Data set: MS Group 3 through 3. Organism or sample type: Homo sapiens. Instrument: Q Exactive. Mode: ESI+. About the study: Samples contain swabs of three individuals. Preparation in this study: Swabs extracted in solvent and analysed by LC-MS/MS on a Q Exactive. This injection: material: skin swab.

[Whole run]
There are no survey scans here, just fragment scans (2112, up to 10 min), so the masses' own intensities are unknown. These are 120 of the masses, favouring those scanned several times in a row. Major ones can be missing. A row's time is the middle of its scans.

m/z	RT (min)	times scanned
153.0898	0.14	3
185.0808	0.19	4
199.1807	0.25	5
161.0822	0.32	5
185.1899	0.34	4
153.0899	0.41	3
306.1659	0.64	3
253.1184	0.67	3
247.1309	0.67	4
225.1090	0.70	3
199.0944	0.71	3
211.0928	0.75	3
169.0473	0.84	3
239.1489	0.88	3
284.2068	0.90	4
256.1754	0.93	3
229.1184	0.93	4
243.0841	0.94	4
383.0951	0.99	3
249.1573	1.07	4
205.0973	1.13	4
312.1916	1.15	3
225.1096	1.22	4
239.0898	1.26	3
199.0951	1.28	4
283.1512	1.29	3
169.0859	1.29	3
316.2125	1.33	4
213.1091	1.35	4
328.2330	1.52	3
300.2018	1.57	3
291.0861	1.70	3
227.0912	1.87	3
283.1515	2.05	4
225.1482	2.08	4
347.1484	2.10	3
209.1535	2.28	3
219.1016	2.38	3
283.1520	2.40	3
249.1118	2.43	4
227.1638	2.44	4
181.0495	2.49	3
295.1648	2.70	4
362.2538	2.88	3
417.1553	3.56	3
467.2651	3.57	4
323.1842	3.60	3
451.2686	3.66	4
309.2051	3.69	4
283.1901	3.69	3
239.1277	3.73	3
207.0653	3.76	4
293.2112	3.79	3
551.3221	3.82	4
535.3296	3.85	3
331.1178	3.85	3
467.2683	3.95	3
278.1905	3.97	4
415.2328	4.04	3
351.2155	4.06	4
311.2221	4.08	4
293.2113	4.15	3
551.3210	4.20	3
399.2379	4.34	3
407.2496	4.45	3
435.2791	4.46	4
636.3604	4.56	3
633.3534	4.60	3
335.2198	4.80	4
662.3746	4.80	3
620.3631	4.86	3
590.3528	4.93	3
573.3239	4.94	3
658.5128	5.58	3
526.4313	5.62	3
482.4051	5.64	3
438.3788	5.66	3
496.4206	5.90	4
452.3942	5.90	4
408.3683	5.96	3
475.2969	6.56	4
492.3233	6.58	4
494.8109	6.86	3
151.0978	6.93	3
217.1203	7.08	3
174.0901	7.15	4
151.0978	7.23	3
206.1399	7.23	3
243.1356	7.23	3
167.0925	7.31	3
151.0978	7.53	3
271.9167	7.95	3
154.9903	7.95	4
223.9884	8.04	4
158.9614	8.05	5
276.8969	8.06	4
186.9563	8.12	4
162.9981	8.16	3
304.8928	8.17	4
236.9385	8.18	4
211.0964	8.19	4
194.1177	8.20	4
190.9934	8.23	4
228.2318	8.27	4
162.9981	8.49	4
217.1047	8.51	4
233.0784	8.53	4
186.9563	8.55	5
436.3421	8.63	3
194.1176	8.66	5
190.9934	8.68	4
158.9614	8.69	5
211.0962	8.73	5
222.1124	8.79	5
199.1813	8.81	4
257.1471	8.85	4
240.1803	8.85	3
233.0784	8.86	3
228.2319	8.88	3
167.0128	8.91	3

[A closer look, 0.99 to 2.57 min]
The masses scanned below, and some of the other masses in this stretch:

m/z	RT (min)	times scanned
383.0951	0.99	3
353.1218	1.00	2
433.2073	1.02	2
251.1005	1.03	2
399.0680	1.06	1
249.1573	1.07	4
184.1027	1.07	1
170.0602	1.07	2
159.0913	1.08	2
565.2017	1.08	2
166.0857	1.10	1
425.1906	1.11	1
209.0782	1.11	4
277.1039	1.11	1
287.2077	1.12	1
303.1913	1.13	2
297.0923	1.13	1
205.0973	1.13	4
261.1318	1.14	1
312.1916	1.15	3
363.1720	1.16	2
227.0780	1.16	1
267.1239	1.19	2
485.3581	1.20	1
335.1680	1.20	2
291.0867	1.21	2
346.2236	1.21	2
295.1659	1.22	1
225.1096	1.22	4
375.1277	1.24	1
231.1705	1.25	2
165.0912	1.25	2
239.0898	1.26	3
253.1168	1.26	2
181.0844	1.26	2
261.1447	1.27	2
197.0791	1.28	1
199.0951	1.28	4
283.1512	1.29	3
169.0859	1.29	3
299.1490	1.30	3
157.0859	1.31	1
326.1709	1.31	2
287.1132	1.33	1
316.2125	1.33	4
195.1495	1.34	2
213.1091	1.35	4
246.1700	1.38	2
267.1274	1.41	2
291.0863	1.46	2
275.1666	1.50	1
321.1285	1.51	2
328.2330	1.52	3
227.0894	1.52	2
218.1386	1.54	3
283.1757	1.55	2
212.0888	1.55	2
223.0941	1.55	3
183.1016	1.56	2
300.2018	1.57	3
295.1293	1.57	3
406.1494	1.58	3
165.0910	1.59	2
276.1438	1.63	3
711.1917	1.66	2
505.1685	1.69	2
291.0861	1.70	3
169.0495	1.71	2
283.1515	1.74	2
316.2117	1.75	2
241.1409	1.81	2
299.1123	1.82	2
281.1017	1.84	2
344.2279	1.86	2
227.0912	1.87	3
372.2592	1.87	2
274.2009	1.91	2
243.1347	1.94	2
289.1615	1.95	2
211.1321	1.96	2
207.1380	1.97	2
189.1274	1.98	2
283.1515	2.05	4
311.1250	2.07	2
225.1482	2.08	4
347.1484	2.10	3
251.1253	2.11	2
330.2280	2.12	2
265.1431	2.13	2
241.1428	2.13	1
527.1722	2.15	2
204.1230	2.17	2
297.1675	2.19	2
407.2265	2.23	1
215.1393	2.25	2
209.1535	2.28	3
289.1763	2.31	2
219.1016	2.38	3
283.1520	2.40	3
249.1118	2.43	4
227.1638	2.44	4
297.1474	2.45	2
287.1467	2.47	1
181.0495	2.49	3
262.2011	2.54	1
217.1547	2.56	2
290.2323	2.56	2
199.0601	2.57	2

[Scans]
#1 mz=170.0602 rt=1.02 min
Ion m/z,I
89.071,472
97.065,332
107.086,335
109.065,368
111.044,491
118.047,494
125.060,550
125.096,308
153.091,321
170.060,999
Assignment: The ion is C11H8NO+. Another ion of the same compound would help confirm this. Some main peaks are unassigned, so the spectrum may be mixed.

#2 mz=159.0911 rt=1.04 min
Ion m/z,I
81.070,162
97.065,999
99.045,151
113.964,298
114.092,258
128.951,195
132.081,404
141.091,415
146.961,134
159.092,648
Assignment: Best ion formula, uncertain: C10H11N2+. This scan alone may not settle the call. Some main peaks are unassigned, so the spectrum may be mixed.

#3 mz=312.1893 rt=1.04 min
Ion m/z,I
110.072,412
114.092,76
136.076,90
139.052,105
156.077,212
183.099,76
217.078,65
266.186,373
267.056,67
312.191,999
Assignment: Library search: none. Formula: undetermined. By mass alone: 114.092 C6H12NO+, 110.072 C5H8N3+. Commonly read as 110.072 (histidine immonium), though other structures fit.

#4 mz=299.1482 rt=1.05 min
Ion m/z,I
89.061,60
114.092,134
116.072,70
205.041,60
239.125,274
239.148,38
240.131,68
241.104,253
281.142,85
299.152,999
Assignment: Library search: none. Formula: undetermined. By mass alone: 114.092 C6H12NO+.

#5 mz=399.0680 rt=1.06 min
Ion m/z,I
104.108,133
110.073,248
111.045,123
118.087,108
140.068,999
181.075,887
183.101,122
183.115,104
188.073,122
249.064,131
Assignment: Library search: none. Formula: undetermined. By mass alone: 111.045 C6H7O2+.

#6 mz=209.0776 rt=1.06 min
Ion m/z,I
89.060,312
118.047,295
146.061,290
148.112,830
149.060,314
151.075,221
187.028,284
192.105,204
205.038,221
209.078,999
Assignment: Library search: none. Formula: undetermined. By mass alone: 89.060 C4H9O2+. Commonly read as 89.060 (polyethylene glycol unit), though other structures fit.

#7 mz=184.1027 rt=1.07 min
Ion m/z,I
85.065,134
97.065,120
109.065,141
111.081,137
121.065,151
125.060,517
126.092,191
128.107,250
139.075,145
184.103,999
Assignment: Best ion formula, uncertain: C6H11N6O+. What was isolated is the M+1 isotope of that ion.

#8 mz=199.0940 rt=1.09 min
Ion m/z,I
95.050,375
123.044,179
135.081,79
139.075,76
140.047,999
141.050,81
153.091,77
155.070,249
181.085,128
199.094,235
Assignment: The ion is C8H16NaO4+. Another ion of the same compound would help confirm this.

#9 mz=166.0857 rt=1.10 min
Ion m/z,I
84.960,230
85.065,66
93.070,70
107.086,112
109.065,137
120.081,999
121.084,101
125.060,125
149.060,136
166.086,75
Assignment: C9H12NO2+; most likely C9H11NO2 as [M+H]+. No structure assigned.
Assigned peaks: 166.086 C9H12NO2+ precursor | 149.060 C9H9O2+ (loss of NH3) | 125.060 C7H9O2+ (loss of C2H3N) | 120.081 C8H10N+ (loss of CH2O2) | 109.065 C7H9O+ (loss of C2H3NO) | 107.086 C8H11+ (loss of CHNO2) | 93.070 C7H9+ (loss of C2H3NO2) | 85.065 C5H9O+ (loss of C4H3NO)

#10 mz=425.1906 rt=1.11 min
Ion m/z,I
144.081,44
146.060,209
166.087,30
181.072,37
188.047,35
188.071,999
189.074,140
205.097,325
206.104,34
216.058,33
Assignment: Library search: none. Formula: undetermined.

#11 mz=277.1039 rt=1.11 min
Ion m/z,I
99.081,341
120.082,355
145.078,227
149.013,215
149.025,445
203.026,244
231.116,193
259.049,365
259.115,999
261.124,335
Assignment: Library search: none. Formula: undetermined. By mass alone: 99.081 C6H11O+.

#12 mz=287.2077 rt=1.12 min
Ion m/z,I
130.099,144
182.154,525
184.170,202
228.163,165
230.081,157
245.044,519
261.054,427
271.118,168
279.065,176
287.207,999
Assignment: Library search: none. Formula: undetermined.

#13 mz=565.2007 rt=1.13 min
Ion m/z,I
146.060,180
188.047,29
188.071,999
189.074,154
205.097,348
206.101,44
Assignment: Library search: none. Ranked ion formulas (unconfirmed): C30H33N2O7S+, score 0.09.

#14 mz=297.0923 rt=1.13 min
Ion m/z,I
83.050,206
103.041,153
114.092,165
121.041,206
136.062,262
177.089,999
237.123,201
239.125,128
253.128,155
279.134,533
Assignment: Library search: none. Formula: undetermined. By mass alone: 114.092 C6H12NO+, 83.050 C5H7O+.

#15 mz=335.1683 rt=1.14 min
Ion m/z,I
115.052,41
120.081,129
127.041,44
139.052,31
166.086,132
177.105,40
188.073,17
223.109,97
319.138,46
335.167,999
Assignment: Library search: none. Formula: undetermined. By mass alone: 120.081 C8H10N+. Commonly read as 120.081 (phenylalanine immonium), though other structures fit.

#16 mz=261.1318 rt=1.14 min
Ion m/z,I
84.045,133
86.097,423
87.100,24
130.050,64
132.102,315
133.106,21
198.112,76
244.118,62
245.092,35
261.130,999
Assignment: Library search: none. Formula: undetermined. By mass alone: 86.097 C5H12N+, 84.045 C4H6NO+. Commonly read as 86.097 (leucine or isoleucine immonium), 84.045 (glutamate or glutamine fragment), though other structures fit.

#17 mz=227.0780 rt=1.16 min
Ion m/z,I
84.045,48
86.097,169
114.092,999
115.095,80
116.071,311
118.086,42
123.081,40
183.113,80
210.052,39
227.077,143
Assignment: Best ion formula, uncertain: C11H12N2NaO2+. The call may need more than this one scan.

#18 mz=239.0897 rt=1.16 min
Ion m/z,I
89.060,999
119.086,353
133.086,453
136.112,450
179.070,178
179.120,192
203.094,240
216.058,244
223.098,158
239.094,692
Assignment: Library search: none. Formula: undetermined. Mass differences fit C2H4O2 to 179.070. By mass alone: 119.086 C9H11+, 89.060 C4H9O2+. Commonly read as 89.060 (polyethylene glycol unit), though other structures fit.

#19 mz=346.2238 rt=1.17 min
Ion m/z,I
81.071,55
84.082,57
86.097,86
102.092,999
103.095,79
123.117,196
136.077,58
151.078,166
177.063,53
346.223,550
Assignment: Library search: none. Ranked ion formulas (unconfirmed): C17H32NO6+, score 0.11. By mass alone: 123.117 C9H15+, 102.092 C5H12NO+, 86.097 C5H12N+.

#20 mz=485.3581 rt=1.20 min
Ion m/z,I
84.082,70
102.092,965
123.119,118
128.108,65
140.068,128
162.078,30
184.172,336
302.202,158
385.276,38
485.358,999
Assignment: Best ion formula, uncertain: C26H49N2O6+. This scan alone may not settle the call.
Ranked candidates for C26H48N2O6 [M+H]+: CC1(C)CC(OC(=O)CCC(=O)OC2CC(C)(C)N(CCO)C(C)(C)C2)CC(C)(C)N1CCO: 28% | CCON1C(C)(C)CC(OC(=O)CCC(=O)OC2CC(C)(C)N(OCC)C(C)(C)C2)CC1(C)C: 3% | CC(O)N1C(C)(C)CC(OC(=O)CCC(=O)OC2CC(C)(C)N(C(C)O)C(C)(C)C2)CC1(C)C: 3% | something else: 66%
Assigned peaks: 485.358 C26H49N2O6+ precursor | 128.108 C7H14NO+ | 102.092 C5H12NO+

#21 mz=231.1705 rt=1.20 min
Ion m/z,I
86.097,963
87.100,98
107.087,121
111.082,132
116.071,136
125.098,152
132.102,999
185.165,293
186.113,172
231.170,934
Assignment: C11H23N2O3+; most likely C11H22N2O3 as [M+H]+. No structure assigned. This scan alone may not settle the call.
Assigned peaks: 231.170 C11H23N2O3+ precursor | 186.113 C9H16NO3+ (loss of C2H7N) | 185.165 C10H21N2O+ (loss of CH2O2) | 132.102 C6H14NO2+ (loss of C5H9NO) | 116.071 C5H10NO2+ (loss of C6H13NO) | 86.097 C5H12N+ (loss of C6H11NO3)

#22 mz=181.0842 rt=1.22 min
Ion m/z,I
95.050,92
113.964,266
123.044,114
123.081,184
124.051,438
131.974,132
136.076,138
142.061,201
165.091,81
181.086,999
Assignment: C10H13O3+; most likely C10H12O3 as [M+H]+. No structure assigned.

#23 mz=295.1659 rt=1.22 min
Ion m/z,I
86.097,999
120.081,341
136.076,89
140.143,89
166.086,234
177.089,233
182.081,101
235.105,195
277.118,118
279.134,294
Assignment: Tentatively H-Leu-Tyr-OH, CC(C)CC(N)C(=O)NC(Cc1ccc(O)cc1)C(=O)O or a related isomer (C15H22N2O4, [M+H]+).
Assigned peaks: 279.134 C14H19N2O4+ (loss of CH4) | 182.081 C9H12NO3+ (loss of C6H11NO) | 166.086 C9H12NO2+ (loss of C6H11NO2) | 140.143 C9H18N+ (loss of C6H5NO4) | 136.076 C8H10NO+ (loss of C7H13NO3) | 120.081 C8H10N+ (loss of C7H13NO4) | 86.097 C5H12N+

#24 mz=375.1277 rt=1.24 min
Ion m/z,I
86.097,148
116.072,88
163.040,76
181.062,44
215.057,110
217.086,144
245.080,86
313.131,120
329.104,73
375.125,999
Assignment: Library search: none. Formula: undetermined. By mass alone: 86.097 C5H12N+. Commonly read as 86.097 (leucine or isoleucine immonium), though other structures fit.

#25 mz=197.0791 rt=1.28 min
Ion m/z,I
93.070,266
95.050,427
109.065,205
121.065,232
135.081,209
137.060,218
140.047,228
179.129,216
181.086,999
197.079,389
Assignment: Best ion formula, uncertain: C8H14NaO4+. The call may need more than this one scan.

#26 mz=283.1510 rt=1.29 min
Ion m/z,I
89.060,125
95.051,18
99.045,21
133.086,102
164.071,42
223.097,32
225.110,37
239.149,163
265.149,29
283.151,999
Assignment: Best ion formula, uncertain: C13H24NaO5+. This scan alone may not settle the call.

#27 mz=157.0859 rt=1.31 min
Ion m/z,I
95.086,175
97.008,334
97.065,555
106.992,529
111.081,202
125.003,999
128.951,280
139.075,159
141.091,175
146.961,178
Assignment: C8H13O3+; most likely C8H12O3 as [M+H]+. No structure assigned. Some main peaks are unassigned, so the spectrum may be mixed.

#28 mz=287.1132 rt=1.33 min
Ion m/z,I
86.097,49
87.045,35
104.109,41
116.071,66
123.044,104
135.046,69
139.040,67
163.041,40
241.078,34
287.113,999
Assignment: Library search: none. Formula: undetermined. By mass alone: 139.040 C7H7O3+, 123.044 C7H7O2+, 116.071 C5H10NO2+, 86.097 C5H12N+. Commonly read as 86.097 (leucine or isoleucine immonium), though other structures fit.

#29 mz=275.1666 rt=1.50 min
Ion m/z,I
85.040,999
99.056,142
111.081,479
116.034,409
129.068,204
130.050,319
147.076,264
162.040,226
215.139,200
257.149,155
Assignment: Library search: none. Formula: undetermined. By mass alone: 111.081 C7H11O+.

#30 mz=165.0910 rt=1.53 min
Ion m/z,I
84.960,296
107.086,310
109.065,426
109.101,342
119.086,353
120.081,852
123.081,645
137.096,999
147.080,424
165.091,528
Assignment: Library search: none. Formula: undetermined. Mass differences fit H2O to 147.080, CO to 137.096, CH2O2 to 119.086. By mass alone: 120.081 C8H10N+, 119.086 C9H11+, 109.101 C8H13+, 109.065 C7H9O+, 107.086 C8H11+. Commonly read as 120.081 (phenylalanine immonium), though other structures fit.

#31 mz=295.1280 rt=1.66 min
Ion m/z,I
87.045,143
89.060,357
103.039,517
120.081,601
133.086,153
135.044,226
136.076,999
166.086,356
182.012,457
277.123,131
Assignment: C14H19N2O5+; most likely C14H18N2O5 as [M+H]+. No structure assigned.
Ranked candidates for C14H18N2O5 [M+H]+: Glutamylphenylalanine, NC(CCC(=O)NC(Cc1ccccc1)C(=O)O)C(=O)O: 26% | YHP dipeptide, NC(Cc1ccc(O)cc1)C(=O)N1CC(O)CC1C(=O)O: 4% | something else: 70%
Assigned peaks: 166.086 C9H12NO2+ (loss of C5H7NO3) | 136.076 C8H10NO+ (loss of C6H9NO4) | 135.044 C8H7O2+ (loss of C6H12N2O3) | 133.086 C6H13O3+ (loss of C8H6N2O2) | 120.081 C8H10N+ (loss of C6H9NO5) | 103.039 C4H7O3+ (loss of C10H12N2O2) | 89.060 C4H9O2+ | 87.045 C4H7O2+

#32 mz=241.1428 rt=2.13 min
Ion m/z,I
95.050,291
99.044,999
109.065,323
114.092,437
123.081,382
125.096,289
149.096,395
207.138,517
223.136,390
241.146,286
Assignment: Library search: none. Formula: undetermined. By mass alone: 109.065 C7H9O+, 99.044 C5H7O2+, 95.050 C6H7O+.

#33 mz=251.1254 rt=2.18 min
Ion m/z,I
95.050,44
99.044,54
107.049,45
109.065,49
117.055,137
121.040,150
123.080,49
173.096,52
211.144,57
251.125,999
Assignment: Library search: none. Formula: undetermined. By mass alone: 117.055 C5H9O3+, 109.065 C7H9O+, 99.044 C5H7O2+, 95.050 C6H7O+.

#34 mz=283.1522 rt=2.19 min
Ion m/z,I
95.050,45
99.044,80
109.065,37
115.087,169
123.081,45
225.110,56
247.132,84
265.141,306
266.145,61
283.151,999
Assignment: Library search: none. Formula: undetermined. Mass differences fit H2O to 265.141, 2 H2O to 247.132. By mass alone: 115.087 C5H11N2O+, 99.044 C5H7O2+.

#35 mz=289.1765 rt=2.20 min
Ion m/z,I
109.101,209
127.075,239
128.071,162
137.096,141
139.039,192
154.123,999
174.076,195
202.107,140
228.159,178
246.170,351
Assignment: C13H25N2O5+; most likely C13H24N2O5 as [M+H]+. No structure assigned.
Assigned peaks: 246.170 C12H24NO4+ (loss of HNCO) | 228.159 C12H22NO3+ (loss of CH3NO2) | 202.107 C9H16NO4+ (loss of C4H9NO) | 174.076 C7H12NO4+ (loss of C6H13NO) | 154.123 C9H16NO+ (loss of C4H9NO4) | 139.039 C7H7O3+ | 137.096 C9H13O+ (loss of C4H12N2O4) | 128.071 C6H10NO2+ (loss of C7H15NO3) | 127.075 C7H11O2+ (loss of C6H14N2O3) | 109.101 C8H13+ (loss of C5H12N2O5)

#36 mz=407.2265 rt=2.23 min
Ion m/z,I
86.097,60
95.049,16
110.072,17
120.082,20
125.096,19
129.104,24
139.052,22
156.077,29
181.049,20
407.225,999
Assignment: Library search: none. Formula: undetermined. By mass alone: 156.077 C6H10N3O2+, 95.049 C6H7O+, 86.097 C5H12N+. Commonly read as 86.097 (leucine or isoleucine immonium), though other structures fit.

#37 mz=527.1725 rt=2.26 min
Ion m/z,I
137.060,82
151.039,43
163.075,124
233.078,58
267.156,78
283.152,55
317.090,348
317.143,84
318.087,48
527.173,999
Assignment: C22H32NaO13+; most likely C22H32O13 as [M+Na]+. No structure assigned.
Ranked candidates for C22H32O13 [M+Na]+: COc1cc(C=CCO)cc(OC)c1OC1OC(COC2OCC(O)(CO)C2O)C(O)C(O)C1O: 17% | something else: 83%
Assigned peaks: 527.173 C22H32NaO13+ precursor | 317.143 C11H25O10+ | 283.152 C13H24NaO5+ | 267.156 C13H24NaO4+ | 233.078 C11H14NaO4+ | 163.075 C10H11O2+ | 151.039 C8H7O3+ | 137.060 C8H9O2+

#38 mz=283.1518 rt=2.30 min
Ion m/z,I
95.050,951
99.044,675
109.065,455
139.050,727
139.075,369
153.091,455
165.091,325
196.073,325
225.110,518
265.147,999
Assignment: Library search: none. Formula: undetermined. By mass alone: 99.044 C5H7O2+.

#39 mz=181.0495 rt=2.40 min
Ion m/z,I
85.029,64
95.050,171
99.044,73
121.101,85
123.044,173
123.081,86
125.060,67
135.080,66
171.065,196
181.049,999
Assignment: The ion is C9H9O4+.
Assigned peaks: 181.049 C9H9O4+ precursor | 125.060 C7H9O2+ (loss of C2O2) | 123.044 C7H7O2+ (loss of C2H2O2) | 99.044 C5H7O2+ (loss of C4H2O2) | 95.050 C6H7O+ (loss of C3H2O3) | 85.029 C4H5O2+ (loss of C5H4O2)

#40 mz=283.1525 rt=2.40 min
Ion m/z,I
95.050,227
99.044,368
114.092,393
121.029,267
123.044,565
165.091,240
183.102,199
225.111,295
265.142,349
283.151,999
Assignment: Best ion formula, uncertain: C13H24NaO5+. This scan alone may not settle the call.
Assigned peaks: 283.151 C13H24NaO5+ precursor | 265.142 C13H22NaO4+ (loss of H2O) | 183.102 C10H15O3+ | 165.091 C10H13O2+ | 123.044 C7H7O2+ | 121.029 C7H5O2+ | 99.044 C5H7O2+ (loss of C8H17NaO3) | 95.050 C6H7O+

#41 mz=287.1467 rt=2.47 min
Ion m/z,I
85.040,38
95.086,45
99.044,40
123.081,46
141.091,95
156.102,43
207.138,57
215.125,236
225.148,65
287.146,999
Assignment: C12H24NaO6+; most likely C12H24O6 as [M+Na]+. No structure assigned.
Assigned peaks: 287.146 C12H24NaO6+ precursor | 215.125 C9H20NaO4+ (loss of C3H4O2) | 141.091 C8H13O2+ | 99.044 C5H7O2+ | 95.086 C7H11+

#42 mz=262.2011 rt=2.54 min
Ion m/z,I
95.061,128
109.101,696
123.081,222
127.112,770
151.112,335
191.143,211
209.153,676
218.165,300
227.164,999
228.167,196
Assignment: C13H28NO4+; most likely C13H24O4 as [M+NH4]+. No structure assigned.
Ranked candidates for C13H24O4 [M+NH4]+: CC(=O)CCC(O)C1(C)CCC(C(C)(C)O)O1: 11% | something else: 89%
Assigned peaks: 227.164 C13H23O3+ (loss of H2O + NH3) | 209.153 C13H21O2+ (loss of 2 H2O + NH3) | 191.143 C13H19O+ | 151.112 C10H15O+ | 127.112 C8H15O+ (loss of C5H13NO3) | 109.101 C8H13+

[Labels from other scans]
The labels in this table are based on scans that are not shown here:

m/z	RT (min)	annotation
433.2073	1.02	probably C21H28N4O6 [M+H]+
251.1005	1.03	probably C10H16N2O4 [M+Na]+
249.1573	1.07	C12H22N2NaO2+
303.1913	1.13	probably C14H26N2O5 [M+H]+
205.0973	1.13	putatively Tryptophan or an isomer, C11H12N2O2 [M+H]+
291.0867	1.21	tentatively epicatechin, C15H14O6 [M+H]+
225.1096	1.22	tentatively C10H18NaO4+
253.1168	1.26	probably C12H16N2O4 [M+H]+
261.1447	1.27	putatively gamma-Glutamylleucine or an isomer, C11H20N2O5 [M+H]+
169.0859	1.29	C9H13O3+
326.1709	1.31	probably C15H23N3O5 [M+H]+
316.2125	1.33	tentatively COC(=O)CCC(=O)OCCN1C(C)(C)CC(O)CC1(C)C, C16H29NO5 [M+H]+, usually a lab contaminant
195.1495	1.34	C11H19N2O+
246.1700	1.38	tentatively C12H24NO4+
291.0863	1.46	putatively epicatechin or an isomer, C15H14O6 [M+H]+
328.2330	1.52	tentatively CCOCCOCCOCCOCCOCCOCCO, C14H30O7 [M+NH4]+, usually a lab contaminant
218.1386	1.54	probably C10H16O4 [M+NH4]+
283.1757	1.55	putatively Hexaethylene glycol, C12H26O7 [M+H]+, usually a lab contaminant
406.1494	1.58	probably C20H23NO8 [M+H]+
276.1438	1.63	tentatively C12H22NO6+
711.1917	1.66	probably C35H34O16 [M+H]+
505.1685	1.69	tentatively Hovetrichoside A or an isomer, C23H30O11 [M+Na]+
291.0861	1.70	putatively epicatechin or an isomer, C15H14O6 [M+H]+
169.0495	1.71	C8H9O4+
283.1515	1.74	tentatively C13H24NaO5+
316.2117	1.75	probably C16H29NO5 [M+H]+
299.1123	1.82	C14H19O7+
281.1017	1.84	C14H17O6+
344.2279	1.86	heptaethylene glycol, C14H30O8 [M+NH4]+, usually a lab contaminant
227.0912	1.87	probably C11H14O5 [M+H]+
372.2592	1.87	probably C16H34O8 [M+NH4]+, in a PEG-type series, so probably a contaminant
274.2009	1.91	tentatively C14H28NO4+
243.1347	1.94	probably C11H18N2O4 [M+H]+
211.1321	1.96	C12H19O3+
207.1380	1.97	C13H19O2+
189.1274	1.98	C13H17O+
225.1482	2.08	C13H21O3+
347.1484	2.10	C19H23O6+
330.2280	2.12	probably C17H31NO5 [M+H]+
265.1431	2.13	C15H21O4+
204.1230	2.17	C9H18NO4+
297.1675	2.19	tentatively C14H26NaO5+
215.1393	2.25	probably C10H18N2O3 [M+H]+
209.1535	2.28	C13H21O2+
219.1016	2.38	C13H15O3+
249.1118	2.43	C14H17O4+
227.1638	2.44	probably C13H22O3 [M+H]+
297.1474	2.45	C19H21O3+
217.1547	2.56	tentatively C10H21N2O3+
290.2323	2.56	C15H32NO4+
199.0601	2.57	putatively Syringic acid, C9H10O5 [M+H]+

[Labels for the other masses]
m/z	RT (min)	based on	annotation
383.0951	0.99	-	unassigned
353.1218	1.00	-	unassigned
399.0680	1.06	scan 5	unassigned
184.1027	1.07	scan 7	perhaps an isotope peak of C6H11N6O+
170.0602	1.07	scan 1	probably C11H8NO+ (the spectrum may be mixed)
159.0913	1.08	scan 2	tentatively C10H11N2+ (the spectrum may be mixed)
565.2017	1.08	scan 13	unassigned
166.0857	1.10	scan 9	probably C9H11NO2 [M+H]+
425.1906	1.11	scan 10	unassigned
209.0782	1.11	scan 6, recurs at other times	unassigned (perhaps background, or a peak's tail)
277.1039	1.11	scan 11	unassigned
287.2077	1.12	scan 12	unassigned
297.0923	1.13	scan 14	unassigned
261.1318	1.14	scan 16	unassigned
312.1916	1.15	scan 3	unassigned
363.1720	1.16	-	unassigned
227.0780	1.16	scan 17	tentatively C11H12N2NaO2+
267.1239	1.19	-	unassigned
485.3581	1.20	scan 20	tentatively C26H49N2O6+
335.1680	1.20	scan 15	unassigned
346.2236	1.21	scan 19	unassigned
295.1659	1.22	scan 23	tentatively H-Leu-Tyr-OH or an isomer, C15H22N2O4 [M+H]+
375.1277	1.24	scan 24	unassigned
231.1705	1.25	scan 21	probably C11H22N2O3 [M+H]+
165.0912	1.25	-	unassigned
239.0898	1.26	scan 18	unassigned
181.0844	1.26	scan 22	probably C10H12O3 [M+H]+
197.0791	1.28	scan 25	tentatively C8H14NaO4+
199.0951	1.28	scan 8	probably C8H16NaO4+
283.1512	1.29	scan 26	tentatively C13H24NaO5+
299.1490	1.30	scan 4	unassigned
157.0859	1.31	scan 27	probably C8H12O3 [M+H]+ (the spectrum may be mixed)
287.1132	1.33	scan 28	unassigned
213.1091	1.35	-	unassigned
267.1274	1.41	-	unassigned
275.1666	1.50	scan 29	unassigned
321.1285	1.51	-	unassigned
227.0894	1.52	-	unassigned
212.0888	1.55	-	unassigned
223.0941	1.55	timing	probably [M+Na]+ of the molecule that gives 218.1386 (C10H16O4)
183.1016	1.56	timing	probably [M+H-H2O]+ of the molecule that gives 218.1386 (C10H16O4)
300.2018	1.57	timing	probably [M+NH4]+ of the molecule that gives 283.1757 (putatively Hexaethylene glycol), usually a lab contaminant
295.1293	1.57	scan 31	probably C14H18N2O5 [M+H]+
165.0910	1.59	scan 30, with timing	probably [M+H-2H2O]+ of the molecule that gives 218.1386 (C10H16O4)
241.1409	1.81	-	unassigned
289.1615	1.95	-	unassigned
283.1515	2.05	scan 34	unassigned
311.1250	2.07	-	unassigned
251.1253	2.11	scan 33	unassigned
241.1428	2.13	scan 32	unassigned
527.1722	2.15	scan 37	probably C22H32O13 [M+Na]+
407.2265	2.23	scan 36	unassigned
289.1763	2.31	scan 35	probably C13H24N2O5 [M+H]+
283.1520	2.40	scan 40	tentatively C13H24NaO5+
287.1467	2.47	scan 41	probably C12H24O6 [M+Na]+
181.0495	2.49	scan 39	C9H9O4+
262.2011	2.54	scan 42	probably C13H24O4 [M+NH4]+

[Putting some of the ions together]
- At 1.54 min, 4 masses probably come from one molecule, C10H16O4: 218.1386 [M+NH4]+, 223.0941 [M+Na]+, 183.1016 [M+H-H2O]+ and 165.0910 [M+H-2H2O]+.
- At 1.55 min, 2 masses probably come from one molecule, putatively Hexaethylene glycol (C12H26O7), usually a lab contaminant: 283.1757 [M+H]+ and 300.2018 [M+NH4]+.